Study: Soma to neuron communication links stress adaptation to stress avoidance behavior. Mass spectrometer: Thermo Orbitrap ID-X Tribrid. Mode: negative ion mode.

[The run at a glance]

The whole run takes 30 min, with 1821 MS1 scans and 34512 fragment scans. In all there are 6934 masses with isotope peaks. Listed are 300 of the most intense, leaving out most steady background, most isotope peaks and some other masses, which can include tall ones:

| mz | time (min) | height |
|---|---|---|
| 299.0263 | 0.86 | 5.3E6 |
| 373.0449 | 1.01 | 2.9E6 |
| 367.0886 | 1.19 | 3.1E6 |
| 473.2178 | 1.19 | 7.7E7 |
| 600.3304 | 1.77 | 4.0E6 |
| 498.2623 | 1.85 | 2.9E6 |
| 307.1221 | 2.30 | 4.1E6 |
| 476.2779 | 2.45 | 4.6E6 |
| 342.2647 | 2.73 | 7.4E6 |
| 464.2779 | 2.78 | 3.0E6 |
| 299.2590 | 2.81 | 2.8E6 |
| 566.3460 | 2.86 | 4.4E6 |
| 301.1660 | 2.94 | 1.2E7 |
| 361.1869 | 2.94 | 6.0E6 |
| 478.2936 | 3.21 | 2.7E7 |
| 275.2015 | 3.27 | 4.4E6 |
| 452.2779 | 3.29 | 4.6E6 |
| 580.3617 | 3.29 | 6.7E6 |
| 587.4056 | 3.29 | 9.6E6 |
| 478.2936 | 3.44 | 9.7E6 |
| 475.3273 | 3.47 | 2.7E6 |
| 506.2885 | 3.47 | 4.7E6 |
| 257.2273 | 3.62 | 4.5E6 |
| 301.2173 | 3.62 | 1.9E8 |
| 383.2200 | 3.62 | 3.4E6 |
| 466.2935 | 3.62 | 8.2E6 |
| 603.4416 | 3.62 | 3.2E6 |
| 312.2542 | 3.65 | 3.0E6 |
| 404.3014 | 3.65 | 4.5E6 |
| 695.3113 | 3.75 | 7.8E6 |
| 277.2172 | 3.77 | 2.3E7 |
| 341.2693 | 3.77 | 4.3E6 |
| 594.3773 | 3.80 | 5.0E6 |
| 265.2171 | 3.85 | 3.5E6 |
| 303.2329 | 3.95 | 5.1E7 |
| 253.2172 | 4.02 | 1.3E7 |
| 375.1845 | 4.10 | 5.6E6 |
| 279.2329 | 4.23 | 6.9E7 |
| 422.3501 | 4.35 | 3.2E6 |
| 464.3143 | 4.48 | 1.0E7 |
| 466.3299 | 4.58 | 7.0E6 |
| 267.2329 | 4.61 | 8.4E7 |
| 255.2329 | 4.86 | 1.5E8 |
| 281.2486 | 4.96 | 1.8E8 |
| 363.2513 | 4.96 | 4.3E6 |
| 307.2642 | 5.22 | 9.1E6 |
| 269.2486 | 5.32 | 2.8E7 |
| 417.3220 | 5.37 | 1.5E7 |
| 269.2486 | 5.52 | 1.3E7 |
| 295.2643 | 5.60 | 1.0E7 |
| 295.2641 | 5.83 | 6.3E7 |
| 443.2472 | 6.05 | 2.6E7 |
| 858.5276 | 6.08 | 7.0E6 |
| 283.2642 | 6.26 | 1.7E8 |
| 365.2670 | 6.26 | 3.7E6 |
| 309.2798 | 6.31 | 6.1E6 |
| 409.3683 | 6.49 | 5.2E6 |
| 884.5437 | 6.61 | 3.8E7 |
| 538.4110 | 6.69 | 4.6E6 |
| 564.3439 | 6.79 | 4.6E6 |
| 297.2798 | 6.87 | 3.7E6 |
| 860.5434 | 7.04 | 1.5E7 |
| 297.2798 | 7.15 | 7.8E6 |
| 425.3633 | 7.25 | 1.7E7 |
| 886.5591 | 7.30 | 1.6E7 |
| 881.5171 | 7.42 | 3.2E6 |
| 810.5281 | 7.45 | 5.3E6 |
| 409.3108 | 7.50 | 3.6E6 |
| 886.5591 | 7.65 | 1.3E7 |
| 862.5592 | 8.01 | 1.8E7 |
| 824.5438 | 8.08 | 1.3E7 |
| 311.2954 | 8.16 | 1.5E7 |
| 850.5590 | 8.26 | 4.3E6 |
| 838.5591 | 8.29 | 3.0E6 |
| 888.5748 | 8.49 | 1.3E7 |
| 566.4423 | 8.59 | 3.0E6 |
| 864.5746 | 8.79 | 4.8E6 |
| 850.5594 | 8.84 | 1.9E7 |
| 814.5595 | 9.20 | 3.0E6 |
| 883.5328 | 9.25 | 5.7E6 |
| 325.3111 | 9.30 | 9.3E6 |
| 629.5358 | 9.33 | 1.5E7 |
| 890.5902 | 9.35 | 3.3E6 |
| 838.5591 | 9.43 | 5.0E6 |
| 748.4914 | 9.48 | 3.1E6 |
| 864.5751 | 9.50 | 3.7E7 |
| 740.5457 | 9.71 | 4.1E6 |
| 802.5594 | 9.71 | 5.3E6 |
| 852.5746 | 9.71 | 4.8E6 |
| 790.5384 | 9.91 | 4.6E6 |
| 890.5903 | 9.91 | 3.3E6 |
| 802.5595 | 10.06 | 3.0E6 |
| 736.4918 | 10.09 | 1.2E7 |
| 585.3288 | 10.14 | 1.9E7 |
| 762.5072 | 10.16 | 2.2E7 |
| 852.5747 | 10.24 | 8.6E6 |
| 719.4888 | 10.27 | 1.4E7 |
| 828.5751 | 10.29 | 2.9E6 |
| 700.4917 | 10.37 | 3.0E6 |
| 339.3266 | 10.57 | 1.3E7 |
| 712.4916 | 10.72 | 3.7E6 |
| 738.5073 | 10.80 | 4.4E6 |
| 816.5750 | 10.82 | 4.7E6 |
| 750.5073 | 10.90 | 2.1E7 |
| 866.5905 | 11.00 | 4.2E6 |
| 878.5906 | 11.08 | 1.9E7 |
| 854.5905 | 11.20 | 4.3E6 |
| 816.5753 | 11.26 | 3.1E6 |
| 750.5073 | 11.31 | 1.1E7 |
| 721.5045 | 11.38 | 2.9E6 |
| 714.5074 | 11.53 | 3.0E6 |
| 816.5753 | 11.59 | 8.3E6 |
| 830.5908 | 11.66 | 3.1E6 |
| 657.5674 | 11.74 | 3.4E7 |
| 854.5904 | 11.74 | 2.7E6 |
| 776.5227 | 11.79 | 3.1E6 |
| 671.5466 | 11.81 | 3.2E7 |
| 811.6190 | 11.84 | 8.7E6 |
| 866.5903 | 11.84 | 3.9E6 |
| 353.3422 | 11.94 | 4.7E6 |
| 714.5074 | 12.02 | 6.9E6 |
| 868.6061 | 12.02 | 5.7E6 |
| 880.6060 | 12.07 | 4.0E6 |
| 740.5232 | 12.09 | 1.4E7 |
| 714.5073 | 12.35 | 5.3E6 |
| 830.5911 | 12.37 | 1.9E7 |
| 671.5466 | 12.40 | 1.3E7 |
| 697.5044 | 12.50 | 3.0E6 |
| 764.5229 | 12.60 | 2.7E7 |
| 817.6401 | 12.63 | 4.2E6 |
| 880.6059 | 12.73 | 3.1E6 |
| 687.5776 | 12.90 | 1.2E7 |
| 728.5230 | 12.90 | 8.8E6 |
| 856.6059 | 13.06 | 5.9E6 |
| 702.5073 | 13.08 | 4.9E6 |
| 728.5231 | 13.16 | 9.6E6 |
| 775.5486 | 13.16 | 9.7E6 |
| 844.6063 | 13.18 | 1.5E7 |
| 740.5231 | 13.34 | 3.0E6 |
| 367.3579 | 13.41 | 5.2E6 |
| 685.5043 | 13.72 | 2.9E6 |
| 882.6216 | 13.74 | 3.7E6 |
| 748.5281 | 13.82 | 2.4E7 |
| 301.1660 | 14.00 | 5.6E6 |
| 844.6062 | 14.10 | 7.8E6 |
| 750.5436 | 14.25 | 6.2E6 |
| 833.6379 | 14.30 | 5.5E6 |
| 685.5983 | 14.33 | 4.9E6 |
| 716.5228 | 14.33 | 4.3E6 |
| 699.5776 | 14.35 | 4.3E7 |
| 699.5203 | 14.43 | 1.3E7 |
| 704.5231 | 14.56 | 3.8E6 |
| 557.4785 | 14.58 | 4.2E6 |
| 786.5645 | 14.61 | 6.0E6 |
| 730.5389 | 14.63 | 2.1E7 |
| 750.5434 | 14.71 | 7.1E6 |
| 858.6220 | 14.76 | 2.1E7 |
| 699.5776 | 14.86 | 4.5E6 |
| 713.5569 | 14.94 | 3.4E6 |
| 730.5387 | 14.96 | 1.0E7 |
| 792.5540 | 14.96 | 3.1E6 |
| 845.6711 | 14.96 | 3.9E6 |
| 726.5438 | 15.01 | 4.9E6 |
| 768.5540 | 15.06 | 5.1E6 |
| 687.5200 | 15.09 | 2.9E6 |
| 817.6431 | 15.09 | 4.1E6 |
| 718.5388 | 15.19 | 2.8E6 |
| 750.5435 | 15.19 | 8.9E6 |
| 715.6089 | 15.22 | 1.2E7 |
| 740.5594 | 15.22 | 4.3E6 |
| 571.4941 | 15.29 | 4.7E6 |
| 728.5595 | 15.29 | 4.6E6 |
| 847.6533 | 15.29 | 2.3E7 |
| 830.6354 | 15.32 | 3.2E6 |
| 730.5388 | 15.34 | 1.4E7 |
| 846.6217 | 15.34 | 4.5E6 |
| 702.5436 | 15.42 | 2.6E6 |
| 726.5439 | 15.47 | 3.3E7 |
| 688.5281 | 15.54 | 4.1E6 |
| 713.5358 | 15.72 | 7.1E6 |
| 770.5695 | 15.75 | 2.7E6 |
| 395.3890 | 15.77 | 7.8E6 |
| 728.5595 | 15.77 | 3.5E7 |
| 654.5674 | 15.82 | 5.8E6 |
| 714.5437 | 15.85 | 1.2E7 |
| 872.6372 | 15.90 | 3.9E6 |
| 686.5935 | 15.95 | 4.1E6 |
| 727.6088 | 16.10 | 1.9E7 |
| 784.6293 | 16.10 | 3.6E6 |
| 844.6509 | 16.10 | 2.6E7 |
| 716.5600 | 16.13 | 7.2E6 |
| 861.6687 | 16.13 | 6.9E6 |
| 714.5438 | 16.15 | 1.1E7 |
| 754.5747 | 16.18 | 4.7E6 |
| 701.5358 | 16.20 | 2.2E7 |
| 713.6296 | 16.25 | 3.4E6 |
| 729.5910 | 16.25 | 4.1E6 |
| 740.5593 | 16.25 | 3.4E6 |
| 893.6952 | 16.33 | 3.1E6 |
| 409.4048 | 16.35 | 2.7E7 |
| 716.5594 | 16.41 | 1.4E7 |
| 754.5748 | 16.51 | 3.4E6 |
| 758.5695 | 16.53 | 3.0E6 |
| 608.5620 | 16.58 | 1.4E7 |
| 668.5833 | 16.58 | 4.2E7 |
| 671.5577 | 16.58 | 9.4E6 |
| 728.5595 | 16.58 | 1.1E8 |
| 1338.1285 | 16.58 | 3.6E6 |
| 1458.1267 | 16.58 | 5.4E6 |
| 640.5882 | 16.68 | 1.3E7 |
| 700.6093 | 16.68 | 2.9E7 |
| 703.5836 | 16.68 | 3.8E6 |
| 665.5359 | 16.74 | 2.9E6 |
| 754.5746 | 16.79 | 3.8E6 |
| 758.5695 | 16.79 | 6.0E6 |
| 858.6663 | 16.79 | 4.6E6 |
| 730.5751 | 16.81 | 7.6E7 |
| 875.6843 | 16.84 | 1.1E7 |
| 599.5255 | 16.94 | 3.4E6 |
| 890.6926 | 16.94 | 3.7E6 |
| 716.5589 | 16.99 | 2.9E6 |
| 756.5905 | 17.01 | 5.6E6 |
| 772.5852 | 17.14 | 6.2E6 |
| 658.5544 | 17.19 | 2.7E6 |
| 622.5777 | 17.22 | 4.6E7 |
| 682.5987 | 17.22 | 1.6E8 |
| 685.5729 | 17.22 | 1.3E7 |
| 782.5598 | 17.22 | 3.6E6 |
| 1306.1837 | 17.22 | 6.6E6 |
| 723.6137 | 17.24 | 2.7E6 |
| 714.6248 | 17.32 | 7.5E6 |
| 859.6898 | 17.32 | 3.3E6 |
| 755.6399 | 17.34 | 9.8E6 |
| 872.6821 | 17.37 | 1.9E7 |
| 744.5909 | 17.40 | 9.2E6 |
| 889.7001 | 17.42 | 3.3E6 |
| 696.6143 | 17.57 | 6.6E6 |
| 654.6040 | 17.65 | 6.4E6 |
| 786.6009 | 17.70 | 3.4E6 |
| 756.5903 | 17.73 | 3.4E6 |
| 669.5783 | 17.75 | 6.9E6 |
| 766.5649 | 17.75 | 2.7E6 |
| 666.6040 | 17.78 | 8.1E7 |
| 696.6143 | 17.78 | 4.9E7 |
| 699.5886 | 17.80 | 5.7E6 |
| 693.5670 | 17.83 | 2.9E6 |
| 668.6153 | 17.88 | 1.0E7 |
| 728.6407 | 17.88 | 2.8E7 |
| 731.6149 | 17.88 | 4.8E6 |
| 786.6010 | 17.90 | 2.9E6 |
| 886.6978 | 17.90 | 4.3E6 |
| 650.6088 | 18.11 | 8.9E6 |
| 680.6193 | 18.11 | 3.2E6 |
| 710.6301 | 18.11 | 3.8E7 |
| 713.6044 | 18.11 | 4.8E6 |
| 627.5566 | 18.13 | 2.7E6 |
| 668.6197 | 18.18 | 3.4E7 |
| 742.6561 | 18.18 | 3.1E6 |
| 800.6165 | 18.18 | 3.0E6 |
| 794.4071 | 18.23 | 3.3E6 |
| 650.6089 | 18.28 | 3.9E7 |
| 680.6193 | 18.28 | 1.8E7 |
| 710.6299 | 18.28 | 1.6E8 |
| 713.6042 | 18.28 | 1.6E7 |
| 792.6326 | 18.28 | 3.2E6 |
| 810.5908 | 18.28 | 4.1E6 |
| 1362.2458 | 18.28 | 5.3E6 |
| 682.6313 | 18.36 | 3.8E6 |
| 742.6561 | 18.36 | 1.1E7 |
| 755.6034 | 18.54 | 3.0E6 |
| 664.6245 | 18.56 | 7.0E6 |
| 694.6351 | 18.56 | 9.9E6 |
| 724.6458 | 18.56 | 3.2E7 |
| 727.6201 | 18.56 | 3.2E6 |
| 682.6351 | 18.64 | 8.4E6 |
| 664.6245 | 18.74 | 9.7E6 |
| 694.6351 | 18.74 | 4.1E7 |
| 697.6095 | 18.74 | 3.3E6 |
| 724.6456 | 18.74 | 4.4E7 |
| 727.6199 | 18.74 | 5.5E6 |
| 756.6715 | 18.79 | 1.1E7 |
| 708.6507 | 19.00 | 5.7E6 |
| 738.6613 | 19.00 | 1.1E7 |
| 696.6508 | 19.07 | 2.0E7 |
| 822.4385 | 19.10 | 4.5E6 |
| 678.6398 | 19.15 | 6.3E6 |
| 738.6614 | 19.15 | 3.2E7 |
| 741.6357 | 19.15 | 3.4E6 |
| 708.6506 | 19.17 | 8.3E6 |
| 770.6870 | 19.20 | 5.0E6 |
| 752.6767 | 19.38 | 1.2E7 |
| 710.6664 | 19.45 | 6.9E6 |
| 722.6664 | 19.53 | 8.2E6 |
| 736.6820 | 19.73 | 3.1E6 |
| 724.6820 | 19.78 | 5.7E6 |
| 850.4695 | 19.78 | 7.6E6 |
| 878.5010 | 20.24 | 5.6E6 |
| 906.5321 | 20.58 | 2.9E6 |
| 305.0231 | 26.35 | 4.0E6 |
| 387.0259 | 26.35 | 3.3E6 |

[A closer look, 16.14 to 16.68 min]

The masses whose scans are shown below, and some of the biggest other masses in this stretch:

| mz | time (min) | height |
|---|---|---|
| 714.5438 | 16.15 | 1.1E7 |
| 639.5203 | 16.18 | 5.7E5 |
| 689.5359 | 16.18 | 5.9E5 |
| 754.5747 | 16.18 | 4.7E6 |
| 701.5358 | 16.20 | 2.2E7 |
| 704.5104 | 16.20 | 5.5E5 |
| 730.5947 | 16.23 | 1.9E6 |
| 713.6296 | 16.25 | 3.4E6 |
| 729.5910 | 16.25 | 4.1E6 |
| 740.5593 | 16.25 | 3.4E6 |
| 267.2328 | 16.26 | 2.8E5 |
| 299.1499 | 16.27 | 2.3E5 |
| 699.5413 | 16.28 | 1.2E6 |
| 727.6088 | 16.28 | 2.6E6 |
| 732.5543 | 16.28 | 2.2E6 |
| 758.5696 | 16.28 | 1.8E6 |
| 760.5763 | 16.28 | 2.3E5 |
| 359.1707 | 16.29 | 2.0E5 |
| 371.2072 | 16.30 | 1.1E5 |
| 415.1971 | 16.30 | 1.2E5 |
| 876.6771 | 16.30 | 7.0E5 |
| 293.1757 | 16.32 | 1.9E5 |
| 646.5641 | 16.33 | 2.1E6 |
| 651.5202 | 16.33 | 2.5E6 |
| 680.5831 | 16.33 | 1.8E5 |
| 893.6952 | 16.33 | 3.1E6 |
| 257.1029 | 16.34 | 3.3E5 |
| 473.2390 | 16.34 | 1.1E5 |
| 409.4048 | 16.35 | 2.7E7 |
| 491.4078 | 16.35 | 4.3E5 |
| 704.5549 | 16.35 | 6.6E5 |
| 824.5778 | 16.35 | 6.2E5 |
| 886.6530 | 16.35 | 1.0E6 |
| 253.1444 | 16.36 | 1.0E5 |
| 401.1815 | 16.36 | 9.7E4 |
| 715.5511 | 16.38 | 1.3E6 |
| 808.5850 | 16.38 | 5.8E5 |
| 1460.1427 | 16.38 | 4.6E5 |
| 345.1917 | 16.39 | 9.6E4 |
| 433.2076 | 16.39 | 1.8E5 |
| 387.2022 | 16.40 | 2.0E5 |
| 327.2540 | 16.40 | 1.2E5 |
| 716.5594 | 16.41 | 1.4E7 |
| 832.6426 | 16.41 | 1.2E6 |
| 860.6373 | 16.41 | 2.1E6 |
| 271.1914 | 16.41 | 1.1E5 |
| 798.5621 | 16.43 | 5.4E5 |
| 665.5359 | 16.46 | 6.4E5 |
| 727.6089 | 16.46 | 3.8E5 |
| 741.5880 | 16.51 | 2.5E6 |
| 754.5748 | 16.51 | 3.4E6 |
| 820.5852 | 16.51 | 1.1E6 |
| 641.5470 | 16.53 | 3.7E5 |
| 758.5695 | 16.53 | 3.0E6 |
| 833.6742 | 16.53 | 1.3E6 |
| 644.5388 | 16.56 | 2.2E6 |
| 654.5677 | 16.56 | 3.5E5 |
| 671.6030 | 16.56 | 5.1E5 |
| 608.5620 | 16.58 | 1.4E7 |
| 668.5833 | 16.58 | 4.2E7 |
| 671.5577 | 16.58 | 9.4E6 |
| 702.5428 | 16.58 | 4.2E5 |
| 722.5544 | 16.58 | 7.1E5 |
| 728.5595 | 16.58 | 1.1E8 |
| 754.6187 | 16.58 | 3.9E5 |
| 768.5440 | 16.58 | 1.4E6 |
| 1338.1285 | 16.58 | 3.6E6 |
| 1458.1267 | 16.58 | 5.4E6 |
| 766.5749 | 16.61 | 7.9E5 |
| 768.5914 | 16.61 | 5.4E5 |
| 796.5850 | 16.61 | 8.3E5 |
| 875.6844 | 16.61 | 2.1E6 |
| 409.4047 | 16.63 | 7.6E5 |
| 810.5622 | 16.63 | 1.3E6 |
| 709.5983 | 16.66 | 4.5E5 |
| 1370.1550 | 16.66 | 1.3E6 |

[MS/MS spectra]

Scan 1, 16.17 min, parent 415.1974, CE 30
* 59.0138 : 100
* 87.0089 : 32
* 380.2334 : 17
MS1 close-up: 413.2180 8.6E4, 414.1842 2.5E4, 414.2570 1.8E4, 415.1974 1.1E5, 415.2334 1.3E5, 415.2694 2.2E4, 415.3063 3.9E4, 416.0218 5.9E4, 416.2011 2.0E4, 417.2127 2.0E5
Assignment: Ion formula probably C20H31O9-. The spectrum may be mixed.

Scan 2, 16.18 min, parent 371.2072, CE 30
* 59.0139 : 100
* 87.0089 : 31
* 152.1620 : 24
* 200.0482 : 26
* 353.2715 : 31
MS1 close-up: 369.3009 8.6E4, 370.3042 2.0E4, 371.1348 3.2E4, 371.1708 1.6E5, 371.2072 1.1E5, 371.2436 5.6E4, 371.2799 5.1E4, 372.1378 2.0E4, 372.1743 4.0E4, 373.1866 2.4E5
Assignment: Ion formula probably C19H31O7-. The spectrum may be mixed.

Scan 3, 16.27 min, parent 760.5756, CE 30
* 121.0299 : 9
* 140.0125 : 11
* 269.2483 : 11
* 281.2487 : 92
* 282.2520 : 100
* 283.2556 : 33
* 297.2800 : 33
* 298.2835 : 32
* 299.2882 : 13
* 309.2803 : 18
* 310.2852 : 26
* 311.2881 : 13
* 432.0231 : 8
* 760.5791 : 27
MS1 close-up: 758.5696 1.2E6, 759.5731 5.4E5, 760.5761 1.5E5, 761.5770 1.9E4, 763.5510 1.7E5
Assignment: Ion formula probably C42H81NO8P-. The selected precursor is its M+2 isotope peak.

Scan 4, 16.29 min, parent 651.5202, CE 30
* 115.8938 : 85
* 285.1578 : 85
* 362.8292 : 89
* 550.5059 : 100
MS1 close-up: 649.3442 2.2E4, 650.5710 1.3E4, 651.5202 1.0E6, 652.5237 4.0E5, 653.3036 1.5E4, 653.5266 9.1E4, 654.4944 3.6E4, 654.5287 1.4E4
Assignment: Reads as inorganic or metal-containing ion.

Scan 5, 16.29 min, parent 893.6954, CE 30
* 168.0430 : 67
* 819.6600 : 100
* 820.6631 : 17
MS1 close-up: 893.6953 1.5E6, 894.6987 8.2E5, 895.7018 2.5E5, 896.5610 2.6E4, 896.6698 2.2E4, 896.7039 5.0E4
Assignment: A weak lead: SM 41:0;O4, C46H95N2O8P, [M+CH3COO]-.

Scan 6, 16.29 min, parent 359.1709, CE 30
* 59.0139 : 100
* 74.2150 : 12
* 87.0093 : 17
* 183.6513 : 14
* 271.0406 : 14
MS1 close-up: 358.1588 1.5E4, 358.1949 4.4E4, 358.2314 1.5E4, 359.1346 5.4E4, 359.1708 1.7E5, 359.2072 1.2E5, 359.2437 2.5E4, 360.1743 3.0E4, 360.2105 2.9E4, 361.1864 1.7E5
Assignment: Fragments: 87.0093 C3H3O3-, 59.0139 C2H3O2-. Ion formula C17H27O8-; adduct and structure open. The spectrum may be mixed.

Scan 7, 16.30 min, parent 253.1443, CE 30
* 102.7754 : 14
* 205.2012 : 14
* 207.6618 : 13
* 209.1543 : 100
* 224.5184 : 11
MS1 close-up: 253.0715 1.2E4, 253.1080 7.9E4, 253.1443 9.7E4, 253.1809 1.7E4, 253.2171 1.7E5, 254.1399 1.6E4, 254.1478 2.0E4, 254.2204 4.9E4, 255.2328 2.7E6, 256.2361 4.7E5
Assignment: Likely formula C14H22O4 ([M-H]-, ion C14H21O4-). This scan alone may not settle the call. The spectrum may be mixed.
Chance of each structure for C14H22O4 [M-H]-:
  C=C1C(=O)OC(CCCCCCCC)C1C(=O)O (0.25)
  none of these (0.75)

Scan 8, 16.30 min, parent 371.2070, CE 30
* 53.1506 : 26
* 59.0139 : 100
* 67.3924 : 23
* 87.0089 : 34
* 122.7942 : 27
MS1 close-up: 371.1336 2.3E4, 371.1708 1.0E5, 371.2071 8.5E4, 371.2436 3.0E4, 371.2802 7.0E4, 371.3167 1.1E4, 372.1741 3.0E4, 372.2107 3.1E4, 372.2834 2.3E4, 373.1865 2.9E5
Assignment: Ion formula probably C19H31O7-. The spectrum may be mixed.

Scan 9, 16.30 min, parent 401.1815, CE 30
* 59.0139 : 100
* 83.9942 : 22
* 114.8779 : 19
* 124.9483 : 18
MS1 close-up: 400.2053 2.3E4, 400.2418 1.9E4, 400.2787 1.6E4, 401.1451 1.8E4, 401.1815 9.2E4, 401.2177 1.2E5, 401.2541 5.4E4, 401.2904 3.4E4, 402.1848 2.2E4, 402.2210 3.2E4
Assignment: Ion formula probably C19H29O9-. This scan alone may not settle the call. The spectrum may be mixed.

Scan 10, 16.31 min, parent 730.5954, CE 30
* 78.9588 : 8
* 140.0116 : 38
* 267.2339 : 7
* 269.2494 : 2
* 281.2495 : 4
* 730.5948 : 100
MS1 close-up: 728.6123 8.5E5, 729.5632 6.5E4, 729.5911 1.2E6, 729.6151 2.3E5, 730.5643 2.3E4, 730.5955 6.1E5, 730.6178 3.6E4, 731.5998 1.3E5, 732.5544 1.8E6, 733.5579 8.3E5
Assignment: Probably PE-Cer 39:1;O2, C41H83N2O6P, as [M-H]-. The selected precursor is its M+1 isotope peak.

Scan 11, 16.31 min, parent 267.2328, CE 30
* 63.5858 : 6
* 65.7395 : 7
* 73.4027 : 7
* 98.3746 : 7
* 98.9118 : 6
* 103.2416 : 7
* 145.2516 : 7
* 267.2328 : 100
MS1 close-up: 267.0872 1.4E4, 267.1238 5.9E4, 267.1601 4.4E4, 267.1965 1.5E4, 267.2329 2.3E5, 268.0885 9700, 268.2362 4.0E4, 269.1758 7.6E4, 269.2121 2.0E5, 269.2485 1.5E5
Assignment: Ion formula C17H31O2-; adduct and structure open. May be an in-source fragment.

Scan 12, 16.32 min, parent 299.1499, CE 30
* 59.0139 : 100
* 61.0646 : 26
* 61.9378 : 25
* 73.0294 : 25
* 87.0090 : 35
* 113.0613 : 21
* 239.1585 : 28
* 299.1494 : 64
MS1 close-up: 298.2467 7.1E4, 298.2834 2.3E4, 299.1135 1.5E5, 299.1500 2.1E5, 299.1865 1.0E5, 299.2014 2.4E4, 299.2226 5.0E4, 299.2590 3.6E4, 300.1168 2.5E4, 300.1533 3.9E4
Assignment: Ion formula probably C15H23O6-. This scan alone may not settle the call. The spectrum may be mixed.

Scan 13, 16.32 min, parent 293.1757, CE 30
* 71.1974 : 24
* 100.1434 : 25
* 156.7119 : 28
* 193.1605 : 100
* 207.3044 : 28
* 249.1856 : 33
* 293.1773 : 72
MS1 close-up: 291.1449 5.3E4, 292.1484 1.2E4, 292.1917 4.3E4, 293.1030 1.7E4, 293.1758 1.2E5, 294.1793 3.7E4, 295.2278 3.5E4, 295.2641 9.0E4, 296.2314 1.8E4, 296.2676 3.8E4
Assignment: Likely formula C17H26O4 ([M-H]-, ion C17H25O4-). This scan alone may not settle the call.

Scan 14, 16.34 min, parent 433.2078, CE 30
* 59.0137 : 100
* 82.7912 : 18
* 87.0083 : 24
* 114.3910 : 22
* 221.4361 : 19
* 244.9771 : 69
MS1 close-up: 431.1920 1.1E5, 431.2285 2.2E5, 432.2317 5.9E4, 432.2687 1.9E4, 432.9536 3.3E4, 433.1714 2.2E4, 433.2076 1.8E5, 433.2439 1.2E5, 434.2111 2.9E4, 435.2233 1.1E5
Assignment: Ion formula probably C20H33O10-. This scan alone may not settle the call. Some main peaks are unassigned, so the spectrum may be mixed.

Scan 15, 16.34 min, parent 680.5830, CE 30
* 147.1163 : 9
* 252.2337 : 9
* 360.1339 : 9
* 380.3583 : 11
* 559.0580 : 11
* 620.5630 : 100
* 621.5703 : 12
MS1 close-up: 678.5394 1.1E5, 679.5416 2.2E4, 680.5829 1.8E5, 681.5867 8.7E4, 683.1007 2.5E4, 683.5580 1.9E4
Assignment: Ion formula probably C41H78NO6-.

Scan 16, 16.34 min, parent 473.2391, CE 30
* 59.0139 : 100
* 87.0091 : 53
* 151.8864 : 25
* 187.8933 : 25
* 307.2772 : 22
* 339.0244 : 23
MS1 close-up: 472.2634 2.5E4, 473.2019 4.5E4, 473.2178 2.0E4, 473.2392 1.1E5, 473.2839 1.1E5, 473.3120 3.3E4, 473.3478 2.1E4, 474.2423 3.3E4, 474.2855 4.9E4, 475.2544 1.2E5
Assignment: Ranked ion formulas (unconfirmed): C23H37O10- 0.64. The spectrum may be mixed.

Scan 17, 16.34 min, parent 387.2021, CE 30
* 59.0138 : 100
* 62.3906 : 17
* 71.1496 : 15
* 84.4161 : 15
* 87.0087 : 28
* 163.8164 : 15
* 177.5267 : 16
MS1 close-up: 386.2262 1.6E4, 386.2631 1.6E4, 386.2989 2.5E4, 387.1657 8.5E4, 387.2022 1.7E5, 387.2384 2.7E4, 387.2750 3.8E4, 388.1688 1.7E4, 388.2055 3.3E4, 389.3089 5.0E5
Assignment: Ion formula C19H31O8-; adduct and structure open.

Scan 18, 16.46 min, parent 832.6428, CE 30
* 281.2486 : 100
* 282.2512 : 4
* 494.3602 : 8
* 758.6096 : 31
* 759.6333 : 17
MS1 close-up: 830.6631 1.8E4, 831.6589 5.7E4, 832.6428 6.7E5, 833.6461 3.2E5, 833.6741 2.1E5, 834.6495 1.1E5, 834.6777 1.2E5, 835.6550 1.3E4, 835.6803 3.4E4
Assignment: Likely formula C44H88NO7P ([M+CH3COO]-, ion C46H91NO9P-). Class: Glycerophospholipids.

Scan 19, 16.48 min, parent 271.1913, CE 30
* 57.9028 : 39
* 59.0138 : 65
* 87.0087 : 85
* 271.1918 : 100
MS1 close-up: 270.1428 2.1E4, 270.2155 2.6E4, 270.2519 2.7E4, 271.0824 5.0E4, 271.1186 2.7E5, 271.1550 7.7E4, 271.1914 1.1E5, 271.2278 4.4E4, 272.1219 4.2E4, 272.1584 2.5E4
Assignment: Ion formula C15H27O4-; adduct and structure open.

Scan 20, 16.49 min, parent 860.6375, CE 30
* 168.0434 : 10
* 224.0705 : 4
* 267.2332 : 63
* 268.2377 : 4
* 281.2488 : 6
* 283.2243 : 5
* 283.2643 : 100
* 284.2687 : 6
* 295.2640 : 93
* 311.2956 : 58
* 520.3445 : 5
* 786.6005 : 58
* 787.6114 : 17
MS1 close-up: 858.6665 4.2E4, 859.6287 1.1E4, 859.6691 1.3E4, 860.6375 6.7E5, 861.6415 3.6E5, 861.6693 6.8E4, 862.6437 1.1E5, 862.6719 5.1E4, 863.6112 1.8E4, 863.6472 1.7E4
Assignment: Assigned ions: 295.2640 C19H35O2-, 283.2643 C18H35O2-, 267.2332 C17H31O2-. phosphatidylcholine; PC 37:1; C45H88NO8P; [M+CH3COO]-.

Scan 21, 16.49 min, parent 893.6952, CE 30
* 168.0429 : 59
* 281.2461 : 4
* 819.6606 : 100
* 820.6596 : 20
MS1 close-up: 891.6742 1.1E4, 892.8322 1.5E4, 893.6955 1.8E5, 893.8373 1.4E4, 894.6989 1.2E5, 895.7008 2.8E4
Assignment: Ion formula C48H98N2O10P-; adduct and structure open.

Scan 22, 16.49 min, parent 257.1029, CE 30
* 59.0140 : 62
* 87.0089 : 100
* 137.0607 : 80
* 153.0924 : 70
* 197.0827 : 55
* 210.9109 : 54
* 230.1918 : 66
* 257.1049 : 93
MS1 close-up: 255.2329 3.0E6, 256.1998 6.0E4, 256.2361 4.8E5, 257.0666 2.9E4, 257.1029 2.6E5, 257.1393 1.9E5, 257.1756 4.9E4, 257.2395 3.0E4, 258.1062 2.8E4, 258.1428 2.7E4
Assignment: Peaks explained: 153.0924 C9H13O2-, 137.0607 C8H9O2-, 87.0089 C3H3O3-. Ion formula C12H17O6-; adduct and structure open.

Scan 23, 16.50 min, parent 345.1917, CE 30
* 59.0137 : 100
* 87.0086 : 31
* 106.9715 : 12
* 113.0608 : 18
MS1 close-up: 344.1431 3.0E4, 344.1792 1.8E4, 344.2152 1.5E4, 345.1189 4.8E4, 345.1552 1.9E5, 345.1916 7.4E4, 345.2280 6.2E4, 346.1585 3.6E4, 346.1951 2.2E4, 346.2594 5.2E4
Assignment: Assigned product ions: 113.0608 C6H9O2-, 87.0086 C3H3O3-, 59.0137 C2H3O2-. Ion formula C17H29O7-; adduct and structure open.

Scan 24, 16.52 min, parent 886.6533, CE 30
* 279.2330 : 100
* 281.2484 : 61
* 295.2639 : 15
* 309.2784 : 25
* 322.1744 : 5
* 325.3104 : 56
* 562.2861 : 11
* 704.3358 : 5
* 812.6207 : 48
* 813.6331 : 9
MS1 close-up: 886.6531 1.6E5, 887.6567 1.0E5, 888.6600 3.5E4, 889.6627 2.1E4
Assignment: Level 3: PC 18:2_21:0 | C47H90NO8P | [M+CH3COO]-.

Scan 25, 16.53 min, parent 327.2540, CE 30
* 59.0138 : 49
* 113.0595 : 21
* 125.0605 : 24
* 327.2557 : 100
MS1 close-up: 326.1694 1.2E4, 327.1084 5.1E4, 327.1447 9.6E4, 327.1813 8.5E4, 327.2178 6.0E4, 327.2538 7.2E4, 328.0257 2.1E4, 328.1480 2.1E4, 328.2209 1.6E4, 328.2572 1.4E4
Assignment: Ion formula C19H35O4-; adduct and structure open.

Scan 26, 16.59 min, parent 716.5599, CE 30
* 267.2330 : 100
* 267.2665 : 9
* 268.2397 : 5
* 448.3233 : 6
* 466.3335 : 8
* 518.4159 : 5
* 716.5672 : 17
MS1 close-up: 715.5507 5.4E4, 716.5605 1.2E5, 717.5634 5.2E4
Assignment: Likely formula C40H80NO7P ([M-H]-, ion C40H79NO7P-). Class: Glycerophospholipids.

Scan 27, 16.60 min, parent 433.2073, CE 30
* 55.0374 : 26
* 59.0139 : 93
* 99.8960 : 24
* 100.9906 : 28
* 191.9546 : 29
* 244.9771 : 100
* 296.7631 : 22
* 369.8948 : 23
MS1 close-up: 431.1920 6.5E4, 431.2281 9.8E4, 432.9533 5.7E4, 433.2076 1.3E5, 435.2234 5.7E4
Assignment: Ion formula probably C20H33O10-. This scan alone may not settle the call. Some main peaks are unassigned, so the spectrum may be mixed.

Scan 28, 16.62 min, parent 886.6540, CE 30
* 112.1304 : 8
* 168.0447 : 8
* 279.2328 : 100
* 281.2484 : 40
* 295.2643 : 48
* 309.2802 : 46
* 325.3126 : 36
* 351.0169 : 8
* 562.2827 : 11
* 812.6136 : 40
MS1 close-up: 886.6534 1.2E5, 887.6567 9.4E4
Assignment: phosphatidylcholine; PC 39:2; C47H90NO8P; [M+CH3COO]-. Only the total of carbons and double bonds is known.

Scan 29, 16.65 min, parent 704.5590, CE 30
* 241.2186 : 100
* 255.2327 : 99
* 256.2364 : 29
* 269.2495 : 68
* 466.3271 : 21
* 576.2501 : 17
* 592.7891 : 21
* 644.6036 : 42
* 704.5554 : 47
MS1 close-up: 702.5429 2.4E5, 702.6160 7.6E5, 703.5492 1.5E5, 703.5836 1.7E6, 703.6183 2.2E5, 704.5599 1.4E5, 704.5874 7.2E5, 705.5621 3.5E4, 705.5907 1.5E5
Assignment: Ion formula C39H79NO7P-; adduct and structure open. This scan alone may not settle the call. The spectrum may be mixed.

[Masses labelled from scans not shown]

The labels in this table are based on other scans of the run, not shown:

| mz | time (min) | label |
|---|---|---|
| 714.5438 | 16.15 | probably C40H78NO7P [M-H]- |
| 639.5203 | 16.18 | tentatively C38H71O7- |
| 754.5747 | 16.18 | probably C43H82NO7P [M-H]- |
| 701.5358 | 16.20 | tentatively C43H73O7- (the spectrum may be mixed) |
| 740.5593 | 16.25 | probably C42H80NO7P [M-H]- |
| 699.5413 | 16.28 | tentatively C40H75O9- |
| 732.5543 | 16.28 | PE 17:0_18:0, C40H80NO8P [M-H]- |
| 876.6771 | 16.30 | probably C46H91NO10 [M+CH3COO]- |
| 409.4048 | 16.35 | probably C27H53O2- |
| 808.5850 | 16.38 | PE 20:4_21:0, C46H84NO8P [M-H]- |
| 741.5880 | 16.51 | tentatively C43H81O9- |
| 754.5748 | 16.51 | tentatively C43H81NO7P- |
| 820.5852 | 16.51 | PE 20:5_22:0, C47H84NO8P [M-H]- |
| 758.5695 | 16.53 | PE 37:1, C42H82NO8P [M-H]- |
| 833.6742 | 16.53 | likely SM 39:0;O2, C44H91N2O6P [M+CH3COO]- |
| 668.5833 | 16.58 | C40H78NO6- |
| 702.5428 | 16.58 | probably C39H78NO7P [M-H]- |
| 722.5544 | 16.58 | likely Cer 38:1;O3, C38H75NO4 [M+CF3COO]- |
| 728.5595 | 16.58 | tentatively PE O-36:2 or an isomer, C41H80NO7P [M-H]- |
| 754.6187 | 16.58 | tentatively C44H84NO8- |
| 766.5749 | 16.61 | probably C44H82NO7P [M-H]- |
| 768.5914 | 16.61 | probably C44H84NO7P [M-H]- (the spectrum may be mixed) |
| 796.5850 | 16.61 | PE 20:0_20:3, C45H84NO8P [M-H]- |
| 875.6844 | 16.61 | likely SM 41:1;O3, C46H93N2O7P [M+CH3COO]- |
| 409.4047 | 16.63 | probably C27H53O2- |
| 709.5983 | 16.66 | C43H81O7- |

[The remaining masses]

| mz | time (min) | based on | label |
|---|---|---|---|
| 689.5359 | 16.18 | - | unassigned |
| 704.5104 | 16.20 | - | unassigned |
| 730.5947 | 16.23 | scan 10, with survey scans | probably an isotope peak of 729.5910 |
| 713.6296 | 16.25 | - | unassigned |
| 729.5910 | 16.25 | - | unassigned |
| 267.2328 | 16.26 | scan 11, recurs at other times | probably C17H31O2- (perhaps background, or a peak's tail) |
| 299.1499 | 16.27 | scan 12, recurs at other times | tentatively C15H23O6- (the spectrum may be mixed) (perhaps background, or a peak's tail) |
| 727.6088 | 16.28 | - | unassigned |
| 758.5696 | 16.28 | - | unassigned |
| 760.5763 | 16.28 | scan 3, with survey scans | probably an isotope peak of 758.5696 |
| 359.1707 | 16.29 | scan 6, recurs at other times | C17H27O8- (the spectrum may be mixed) (perhaps background, or a peak's tail) |
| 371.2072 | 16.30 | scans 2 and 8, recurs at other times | tentatively C19H31O7- (the spectrum may be mixed) (perhaps background, or a peak's tail) |
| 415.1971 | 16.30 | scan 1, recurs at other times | tentatively C20H31O9- (the spectrum may be mixed) (perhaps background, or a peak's tail) |
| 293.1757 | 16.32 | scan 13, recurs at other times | probably C17H26O4 [M-H]- (perhaps background, or a peak's tail) |
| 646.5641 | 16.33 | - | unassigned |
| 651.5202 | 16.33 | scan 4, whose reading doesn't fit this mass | unassigned |
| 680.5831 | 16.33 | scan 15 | tentatively C41H78NO6- |
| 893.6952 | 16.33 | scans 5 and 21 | tentatively SM 41:0;O4, C46H95N2O8P [M+CH3COO]- |
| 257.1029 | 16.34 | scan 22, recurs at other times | C12H17O6- (perhaps background, or a peak's tail) |
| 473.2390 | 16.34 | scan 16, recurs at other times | unassigned (perhaps background, or a peak's tail) |
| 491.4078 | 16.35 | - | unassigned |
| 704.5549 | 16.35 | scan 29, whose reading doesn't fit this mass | unassigned |
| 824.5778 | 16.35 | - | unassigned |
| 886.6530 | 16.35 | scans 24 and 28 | PC 18:2_21:0, C47H90NO8P [M+CH3COO]- |
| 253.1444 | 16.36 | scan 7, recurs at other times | probably C14H22O4 [M-H]- (the spectrum may be mixed) (perhaps background, or a peak's tail) |
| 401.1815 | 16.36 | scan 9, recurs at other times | tentatively C19H29O9- (the spectrum may be mixed) (perhaps background, or a peak's tail) |
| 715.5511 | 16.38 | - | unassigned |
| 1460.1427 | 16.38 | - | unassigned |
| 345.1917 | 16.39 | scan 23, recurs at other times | C17H29O7- (perhaps background, or a peak's tail) |
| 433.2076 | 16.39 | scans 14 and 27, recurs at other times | tentatively C20H33O10- (the spectrum may be mixed) (perhaps background, or a peak's tail) |
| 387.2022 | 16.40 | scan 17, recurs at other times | C19H31O8- (perhaps background, or a peak's tail) |
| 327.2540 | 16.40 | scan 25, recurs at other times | C19H35O4- (perhaps background, or a peak's tail) |
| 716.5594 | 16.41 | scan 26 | probably C40H80NO7P [M-H]- |
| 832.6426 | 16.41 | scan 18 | probably C44H88NO7P [M+CH3COO]- |
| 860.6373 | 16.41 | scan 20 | PC 37:1, C45H88NO8P [M+CH3COO]- |
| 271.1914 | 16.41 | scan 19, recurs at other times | C15H27O4- (perhaps background, or a peak's tail) |
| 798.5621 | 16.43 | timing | probably [M-H+CH3COONa]- of the molecule that gives 716.5594 (C40H80NO7P) |
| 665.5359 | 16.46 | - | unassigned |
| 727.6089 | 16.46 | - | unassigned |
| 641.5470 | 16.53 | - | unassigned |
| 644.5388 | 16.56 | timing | probably [M+Cl]- of the molecule that gives 722.5544 (likely Cer 38:1;O3) |
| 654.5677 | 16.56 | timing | probably [M+HCOO]- of the molecule that gives 722.5544 (likely Cer 38:1;O3) |
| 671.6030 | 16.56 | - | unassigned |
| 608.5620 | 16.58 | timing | probably [M-H]- of the molecule that gives 722.5544 (likely Cer 38:1;O3) |
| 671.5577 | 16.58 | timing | probably [M+NO3]- of the molecule that gives 722.5544 (likely Cer 38:1;O3) |
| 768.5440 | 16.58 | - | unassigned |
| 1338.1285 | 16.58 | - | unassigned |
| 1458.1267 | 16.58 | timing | probably [2M-H]- of the molecule that gives 728.5595 (tentatively PE O-36:2 or an isomer) |
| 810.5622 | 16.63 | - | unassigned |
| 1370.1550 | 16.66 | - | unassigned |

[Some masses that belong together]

- At 16.41 min, 2 masses probably come from one molecule, C40H80NO7P: 716.5594 [M-H]- and 798.5621 [M-H+CH3COONa]-.
- At 16.58 min, 5 masses probably come from one molecule, likely Cer 38:1;O3 (C38H75NO4): 722.5544 [M+CF3COO]-, 608.5620 [M-H]-, 654.5677 [M+HCOO]-, 644.5388 [M+Cl]- and 671.5577 [M+NO3]-.
- At 16.58 min, 2 masses probably come from one molecule, tentatively PE O-36:2 or an isomer (C41H80NO7P): 728.5595 [M-H]- and 1458.1267 [2M-H]-.